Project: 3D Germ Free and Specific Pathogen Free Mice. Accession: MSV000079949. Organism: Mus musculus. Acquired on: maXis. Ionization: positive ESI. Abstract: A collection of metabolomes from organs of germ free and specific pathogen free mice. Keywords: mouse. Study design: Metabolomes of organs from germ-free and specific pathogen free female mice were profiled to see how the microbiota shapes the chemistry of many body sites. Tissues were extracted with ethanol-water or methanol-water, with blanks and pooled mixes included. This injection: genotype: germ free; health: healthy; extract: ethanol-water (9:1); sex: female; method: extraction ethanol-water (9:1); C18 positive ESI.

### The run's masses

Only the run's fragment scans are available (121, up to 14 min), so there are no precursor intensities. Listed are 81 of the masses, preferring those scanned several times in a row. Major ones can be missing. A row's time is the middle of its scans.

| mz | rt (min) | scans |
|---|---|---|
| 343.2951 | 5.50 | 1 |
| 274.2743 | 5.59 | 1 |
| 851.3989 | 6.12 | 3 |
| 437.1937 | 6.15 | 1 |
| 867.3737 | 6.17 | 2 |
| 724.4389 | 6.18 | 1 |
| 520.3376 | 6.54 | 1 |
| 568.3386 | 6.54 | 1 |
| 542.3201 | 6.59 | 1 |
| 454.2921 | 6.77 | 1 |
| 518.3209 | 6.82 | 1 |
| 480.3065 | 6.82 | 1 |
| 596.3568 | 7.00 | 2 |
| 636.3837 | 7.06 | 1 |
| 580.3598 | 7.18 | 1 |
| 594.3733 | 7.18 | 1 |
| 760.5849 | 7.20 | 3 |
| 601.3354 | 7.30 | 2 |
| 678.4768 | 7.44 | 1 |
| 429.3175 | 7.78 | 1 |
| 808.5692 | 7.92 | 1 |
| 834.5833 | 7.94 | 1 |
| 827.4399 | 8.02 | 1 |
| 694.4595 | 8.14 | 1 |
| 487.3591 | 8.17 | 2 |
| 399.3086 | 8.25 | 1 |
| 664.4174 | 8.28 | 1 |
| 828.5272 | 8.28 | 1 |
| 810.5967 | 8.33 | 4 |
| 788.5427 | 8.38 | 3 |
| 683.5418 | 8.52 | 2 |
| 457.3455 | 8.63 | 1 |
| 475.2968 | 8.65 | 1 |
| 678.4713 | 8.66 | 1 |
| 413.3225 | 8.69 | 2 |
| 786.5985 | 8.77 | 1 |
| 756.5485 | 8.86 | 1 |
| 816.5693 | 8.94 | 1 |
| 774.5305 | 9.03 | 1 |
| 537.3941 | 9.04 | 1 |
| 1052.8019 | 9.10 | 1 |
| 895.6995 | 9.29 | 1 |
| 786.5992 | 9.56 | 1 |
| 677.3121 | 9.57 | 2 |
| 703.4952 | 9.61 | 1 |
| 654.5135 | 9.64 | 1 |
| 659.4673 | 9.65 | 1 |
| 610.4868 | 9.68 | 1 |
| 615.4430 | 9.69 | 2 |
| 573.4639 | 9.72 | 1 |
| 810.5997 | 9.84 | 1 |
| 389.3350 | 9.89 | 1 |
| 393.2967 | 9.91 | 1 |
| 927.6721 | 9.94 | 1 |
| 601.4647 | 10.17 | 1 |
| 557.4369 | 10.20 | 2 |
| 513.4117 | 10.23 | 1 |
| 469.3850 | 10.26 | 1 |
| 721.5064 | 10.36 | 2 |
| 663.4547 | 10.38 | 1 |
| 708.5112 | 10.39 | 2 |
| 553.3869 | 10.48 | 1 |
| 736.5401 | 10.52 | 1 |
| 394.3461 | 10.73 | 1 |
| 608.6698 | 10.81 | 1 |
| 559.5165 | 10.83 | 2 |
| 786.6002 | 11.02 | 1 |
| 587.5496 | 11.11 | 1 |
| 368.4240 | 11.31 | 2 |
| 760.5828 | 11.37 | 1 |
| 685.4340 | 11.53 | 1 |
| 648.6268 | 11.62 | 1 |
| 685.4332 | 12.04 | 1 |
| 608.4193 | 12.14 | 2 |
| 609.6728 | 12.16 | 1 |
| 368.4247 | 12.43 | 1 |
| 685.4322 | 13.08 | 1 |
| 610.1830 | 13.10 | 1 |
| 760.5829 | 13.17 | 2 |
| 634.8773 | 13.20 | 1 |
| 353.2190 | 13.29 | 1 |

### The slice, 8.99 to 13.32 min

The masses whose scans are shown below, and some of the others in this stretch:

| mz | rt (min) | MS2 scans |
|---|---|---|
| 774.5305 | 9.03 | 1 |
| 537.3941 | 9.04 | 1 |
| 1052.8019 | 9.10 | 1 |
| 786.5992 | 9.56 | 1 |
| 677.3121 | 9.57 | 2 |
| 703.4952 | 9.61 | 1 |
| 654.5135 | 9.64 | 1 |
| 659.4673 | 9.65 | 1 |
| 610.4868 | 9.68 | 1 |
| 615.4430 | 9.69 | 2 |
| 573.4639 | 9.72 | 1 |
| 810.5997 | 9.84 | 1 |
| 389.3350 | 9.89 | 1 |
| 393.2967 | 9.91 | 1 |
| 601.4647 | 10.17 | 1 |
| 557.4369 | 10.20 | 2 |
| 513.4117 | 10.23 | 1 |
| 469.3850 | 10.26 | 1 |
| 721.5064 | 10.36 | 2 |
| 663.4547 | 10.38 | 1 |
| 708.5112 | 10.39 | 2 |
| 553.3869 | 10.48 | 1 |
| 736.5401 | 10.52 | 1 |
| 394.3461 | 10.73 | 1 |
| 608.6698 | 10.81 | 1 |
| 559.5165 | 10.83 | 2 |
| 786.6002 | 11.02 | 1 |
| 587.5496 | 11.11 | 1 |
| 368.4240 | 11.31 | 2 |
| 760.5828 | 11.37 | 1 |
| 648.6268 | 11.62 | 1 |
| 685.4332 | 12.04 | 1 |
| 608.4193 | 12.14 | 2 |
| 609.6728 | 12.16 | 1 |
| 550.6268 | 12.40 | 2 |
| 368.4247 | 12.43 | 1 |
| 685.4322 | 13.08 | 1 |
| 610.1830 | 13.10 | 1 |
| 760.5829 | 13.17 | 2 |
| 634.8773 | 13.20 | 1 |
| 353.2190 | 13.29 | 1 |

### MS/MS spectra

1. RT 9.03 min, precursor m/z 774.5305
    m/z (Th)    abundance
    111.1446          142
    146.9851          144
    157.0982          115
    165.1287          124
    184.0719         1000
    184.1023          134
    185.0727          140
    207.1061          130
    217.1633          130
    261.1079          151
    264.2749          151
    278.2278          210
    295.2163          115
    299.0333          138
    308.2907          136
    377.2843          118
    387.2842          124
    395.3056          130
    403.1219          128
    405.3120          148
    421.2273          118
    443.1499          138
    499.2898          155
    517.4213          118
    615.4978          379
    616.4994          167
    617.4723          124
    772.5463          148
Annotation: Tentative composition C41H77NO10P+. A better scan would help confirm this.

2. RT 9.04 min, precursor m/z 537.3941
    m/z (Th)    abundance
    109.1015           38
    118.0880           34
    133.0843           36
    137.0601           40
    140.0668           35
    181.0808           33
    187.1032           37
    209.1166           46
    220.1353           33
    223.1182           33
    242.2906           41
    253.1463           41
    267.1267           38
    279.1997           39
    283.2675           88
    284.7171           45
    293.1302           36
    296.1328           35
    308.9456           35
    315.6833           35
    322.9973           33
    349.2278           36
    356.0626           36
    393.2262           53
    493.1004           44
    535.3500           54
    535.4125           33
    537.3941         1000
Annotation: Tentative composition C35H53O4+. A better scan would help confirm this.

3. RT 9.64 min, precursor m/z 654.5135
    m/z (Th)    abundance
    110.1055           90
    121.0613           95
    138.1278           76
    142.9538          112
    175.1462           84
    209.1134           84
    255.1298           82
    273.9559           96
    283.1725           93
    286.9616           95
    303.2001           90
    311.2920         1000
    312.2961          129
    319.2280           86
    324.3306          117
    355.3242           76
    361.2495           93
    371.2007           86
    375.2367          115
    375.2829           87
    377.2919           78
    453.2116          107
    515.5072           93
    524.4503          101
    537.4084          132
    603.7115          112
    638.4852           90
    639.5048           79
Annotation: Tentative composition C34H72NO10+. A better scan would help confirm this.

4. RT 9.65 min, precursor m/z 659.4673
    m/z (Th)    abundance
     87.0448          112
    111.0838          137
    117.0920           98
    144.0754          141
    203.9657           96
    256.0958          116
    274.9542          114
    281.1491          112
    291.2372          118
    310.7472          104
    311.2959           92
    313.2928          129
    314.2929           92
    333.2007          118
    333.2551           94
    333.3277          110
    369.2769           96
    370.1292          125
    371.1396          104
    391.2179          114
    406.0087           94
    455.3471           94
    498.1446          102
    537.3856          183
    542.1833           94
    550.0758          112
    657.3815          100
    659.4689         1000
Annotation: Tentative composition C34H68NaO10+. This ion alone may not settle the call.

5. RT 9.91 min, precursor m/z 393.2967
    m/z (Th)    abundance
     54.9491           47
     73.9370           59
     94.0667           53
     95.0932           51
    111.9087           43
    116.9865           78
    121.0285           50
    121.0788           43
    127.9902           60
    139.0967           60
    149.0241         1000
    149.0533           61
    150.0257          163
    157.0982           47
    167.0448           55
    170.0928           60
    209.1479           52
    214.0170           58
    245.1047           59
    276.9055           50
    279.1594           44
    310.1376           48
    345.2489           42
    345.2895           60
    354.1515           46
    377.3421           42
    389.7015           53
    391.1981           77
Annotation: Composition C22H42NaO4+; not identified further. A better scan would help confirm this.

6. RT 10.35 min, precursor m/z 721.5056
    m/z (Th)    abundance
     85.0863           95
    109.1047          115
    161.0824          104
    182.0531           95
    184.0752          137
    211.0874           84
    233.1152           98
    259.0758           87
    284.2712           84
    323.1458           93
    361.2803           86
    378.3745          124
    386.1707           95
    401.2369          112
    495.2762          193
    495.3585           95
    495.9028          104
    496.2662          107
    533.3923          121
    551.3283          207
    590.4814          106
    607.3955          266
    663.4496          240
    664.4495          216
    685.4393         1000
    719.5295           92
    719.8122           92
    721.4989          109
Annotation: Tentative composition C44H70N2O4P+. This ion alone may not settle the call.
Peak formulas, by exact mass:
  721.4989 = C44H70N2O4P+ precursor
  664.4495 = C41H63NO4P+
  663.4496 = C42H64O4P+
  551.3283 = C34H48O4P+
  495.2762 = C29H40N2O3P+
  378.3745 = C25H48NO+

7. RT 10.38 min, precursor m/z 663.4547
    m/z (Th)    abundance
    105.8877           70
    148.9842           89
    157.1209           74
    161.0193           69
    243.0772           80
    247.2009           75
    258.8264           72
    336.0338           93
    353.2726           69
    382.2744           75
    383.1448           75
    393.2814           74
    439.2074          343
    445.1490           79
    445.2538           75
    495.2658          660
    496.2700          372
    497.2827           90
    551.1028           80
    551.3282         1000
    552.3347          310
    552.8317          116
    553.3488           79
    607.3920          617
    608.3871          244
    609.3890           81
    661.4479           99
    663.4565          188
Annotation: Tentatively Tris(2,4-di-tert-butylphenyl)phosphate, CC(C)(C)c1ccc(OP(=O)(Oc2ccc(C(C)(C)C)cc2C(C)(C)C)Oc2ccc(C(C)(C)C)cc2C(C)(C)C)c(C(C)(C)C)c1 or a related isomer (C42H63O4P, [M+H]+). Class: Organic phosphoric acids and derivatives.
Candidates for C42H63O4P [M+H]+, with the chance of each:
  Tris(2,4-di-tert-butylphenyl)phosphate, CC(C)(C)c1ccc(OP(=O)(Oc2ccc(C(C)(C)C)cc2C(C)(C)C)Oc2ccc(C(C)(C)C)cc2C(C)(C)C)c(C(C)(C)C)c1 31%
  tris(2,6-ditert-butylphenyl) phosphate, CC(C)(C)c1cccc(C(C)(C)C)c1OP(=O)(Oc1c(C(C)(C)C)cccc1C(C)(C)C)Oc1c(C(C)(C)C)cccc1C(C)(C)C 4%
  other 65%
Peak formulas, by exact mass:
  663.4565 = C42H64O4P+ precursor
  607.3920 = C38H56O4P+
  552.3347 = C34H49O4P+•
  551.3282 = C34H48O4P+
  497.2827 = C30H42O4P+
  495.2658 = C30H40O4P+
  243.0772 = C11H16O4P+

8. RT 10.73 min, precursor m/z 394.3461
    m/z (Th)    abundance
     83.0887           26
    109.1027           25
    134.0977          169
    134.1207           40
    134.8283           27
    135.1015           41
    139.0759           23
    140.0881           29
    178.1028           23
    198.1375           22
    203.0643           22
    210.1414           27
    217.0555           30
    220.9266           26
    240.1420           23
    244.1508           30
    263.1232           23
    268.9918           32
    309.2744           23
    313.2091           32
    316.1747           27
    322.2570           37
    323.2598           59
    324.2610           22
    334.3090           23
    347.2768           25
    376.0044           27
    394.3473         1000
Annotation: Tentative composition C28H44N+.

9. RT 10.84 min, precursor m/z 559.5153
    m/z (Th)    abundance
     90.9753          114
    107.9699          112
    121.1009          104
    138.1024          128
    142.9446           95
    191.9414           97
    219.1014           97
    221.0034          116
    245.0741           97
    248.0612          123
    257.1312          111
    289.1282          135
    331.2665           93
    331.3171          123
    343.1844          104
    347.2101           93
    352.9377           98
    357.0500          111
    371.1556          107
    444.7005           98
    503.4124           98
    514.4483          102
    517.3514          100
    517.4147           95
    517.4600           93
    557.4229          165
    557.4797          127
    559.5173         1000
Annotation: Composition C34H68N2NaO2+; not identified further. This ion alone may not settle the call.

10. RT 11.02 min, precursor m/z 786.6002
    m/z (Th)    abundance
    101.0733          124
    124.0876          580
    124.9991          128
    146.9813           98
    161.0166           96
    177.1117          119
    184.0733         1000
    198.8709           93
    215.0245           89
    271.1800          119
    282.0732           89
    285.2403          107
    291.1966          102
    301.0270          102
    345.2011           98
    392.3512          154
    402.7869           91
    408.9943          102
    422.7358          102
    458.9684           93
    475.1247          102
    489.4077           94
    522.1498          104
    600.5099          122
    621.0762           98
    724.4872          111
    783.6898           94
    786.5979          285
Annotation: Tentative composition C44H85NO8P+. Class: Glycerophospholipids.
Peak formulas, by exact mass:
  786.5979 = C44H85NO8P+ precursor
  600.5099 = C35H71NO4P+
  489.4077 = C28H58O4P+
  392.3512 = C25H46NO2+
  291.1966 = C18H27O3+
  282.0732 = C9H17NO7P+
  124.9991 = C2H6O4P+

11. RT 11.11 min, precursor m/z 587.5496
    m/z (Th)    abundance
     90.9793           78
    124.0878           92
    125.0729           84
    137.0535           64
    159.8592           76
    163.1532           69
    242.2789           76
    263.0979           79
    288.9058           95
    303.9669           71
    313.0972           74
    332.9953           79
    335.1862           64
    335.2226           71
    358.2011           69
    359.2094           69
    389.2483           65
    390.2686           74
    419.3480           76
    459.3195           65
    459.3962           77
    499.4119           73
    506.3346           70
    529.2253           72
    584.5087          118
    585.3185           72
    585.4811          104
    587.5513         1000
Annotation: Tentative composition C36H72N2NaO2+. This ion alone may not settle the call.

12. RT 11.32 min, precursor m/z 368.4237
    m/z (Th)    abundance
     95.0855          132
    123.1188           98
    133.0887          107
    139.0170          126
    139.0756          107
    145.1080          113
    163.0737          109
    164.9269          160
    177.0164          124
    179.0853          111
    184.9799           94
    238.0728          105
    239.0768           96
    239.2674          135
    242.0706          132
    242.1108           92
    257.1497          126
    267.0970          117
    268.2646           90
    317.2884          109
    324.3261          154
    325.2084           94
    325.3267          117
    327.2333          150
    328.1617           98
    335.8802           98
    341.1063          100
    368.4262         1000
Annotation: Tentative composition C25H54N+. A better scan would help confirm this. Much of the strong signal is not assigned to this ion.

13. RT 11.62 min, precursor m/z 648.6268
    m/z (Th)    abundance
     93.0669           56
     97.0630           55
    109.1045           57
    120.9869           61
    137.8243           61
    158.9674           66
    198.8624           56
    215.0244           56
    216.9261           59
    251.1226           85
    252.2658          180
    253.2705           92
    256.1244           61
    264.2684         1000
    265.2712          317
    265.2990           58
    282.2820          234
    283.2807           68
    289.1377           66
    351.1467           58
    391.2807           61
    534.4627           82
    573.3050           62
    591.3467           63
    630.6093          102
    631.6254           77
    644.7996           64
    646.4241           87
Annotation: Probably Cer 42:2;O2, C42H81NO3, as [M+H]+.
Peak formulas, by exact mass:
  264.2684 = C18H34N+

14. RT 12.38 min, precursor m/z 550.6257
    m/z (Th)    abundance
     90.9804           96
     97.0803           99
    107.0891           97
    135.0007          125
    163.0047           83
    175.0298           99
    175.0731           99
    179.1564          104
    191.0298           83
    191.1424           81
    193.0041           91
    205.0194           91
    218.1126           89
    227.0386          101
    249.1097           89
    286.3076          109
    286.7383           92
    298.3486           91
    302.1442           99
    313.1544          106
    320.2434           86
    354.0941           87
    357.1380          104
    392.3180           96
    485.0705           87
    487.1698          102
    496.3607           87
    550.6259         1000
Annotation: Tentative composition C38H80N+. A better scan would help confirm this.

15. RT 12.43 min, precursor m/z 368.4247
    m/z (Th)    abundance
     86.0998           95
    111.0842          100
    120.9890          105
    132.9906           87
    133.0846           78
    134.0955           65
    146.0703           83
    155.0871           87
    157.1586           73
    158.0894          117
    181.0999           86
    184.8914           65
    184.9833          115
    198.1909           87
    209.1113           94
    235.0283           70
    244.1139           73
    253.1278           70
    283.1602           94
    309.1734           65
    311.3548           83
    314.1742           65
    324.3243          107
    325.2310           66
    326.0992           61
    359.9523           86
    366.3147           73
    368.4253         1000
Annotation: Tentative composition C25H54N+.

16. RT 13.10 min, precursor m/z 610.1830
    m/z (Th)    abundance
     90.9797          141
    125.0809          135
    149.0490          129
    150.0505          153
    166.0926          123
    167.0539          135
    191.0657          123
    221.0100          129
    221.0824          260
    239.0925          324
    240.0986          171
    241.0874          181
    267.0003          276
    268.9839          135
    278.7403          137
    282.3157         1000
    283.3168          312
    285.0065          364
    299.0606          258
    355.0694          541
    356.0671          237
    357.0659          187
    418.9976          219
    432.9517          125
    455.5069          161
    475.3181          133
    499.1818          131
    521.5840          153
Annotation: Likely siloxane background ion. A better scan would help confirm this.

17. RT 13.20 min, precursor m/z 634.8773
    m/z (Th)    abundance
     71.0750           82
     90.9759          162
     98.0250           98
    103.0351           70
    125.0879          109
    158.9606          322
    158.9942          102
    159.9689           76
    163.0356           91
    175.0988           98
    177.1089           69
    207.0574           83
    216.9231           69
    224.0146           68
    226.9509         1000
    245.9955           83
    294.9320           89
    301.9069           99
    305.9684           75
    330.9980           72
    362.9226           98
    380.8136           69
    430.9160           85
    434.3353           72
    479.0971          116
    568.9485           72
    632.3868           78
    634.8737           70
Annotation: Likely salt cluster ion. A better scan would help confirm this.

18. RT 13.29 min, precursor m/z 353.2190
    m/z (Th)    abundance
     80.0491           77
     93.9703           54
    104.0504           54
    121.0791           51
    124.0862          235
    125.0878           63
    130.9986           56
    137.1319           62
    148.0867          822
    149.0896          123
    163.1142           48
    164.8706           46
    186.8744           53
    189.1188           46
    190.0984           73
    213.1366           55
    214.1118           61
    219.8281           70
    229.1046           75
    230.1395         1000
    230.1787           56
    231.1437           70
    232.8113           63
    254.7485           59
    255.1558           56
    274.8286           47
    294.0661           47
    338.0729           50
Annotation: Tentative composition C18H25N8+.
Peak formulas, by exact mass:
  230.1395 = C12H16N5+
  148.0867 = C8H10N3+
  137.1319 = C10H17+
  124.0862 = C6H10N3+
  104.0504 = C7H6N+
  80.0491 = C5H6N+

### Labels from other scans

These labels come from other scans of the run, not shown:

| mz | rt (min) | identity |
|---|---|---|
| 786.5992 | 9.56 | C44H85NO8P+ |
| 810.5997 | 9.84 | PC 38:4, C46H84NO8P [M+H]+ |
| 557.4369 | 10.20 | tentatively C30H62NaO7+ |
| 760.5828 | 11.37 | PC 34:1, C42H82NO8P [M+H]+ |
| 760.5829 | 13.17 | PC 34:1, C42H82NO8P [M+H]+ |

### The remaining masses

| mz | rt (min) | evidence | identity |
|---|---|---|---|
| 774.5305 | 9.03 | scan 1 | tentatively C41H77NO10P+ |
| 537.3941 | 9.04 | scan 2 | tentatively C35H53O4+ |
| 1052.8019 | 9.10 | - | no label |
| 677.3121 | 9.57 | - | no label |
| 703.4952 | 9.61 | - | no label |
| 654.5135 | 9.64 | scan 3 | tentatively C34H72NO10+ |
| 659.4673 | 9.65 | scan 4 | tentatively C34H68NaO10+ |
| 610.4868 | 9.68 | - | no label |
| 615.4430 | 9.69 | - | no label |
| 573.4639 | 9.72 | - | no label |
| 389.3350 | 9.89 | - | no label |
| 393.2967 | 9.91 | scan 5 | probably C22H42NaO4+ |
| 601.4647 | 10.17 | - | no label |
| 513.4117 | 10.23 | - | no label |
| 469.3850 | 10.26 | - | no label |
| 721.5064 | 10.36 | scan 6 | tentatively C44H70N2O4P+ |
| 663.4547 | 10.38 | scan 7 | tentatively Tris(2,4-di-tert-butylphenyl)phosphate or an isomer, C42H63O4P [M+H]+, usually a lab contaminant |
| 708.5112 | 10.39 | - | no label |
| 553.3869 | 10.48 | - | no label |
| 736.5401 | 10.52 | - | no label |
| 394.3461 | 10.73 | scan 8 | tentatively C28H44N+ |
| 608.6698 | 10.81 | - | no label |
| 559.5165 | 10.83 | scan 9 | probably C34H68N2NaO2+ |
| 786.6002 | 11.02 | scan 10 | tentatively C44H85NO8P+ |
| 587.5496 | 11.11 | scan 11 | tentatively C36H72N2NaO2+ |
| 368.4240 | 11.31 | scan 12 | tentatively C25H54N+ (the spectrum may be mixed) |
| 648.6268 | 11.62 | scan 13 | likely Cer 42:2;O2, C42H81NO3 [M+H]+ |
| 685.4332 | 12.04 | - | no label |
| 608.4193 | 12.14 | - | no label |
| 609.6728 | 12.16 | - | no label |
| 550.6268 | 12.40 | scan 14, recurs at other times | tentatively C38H80N+ (perhaps background, or a peak's tail) |
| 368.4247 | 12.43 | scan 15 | tentatively C25H54N+ |
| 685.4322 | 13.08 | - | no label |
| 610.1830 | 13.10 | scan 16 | probably a siloxane background ion |
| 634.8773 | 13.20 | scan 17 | probably a salt cluster ion |
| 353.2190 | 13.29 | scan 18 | tentatively C18H25N8+ |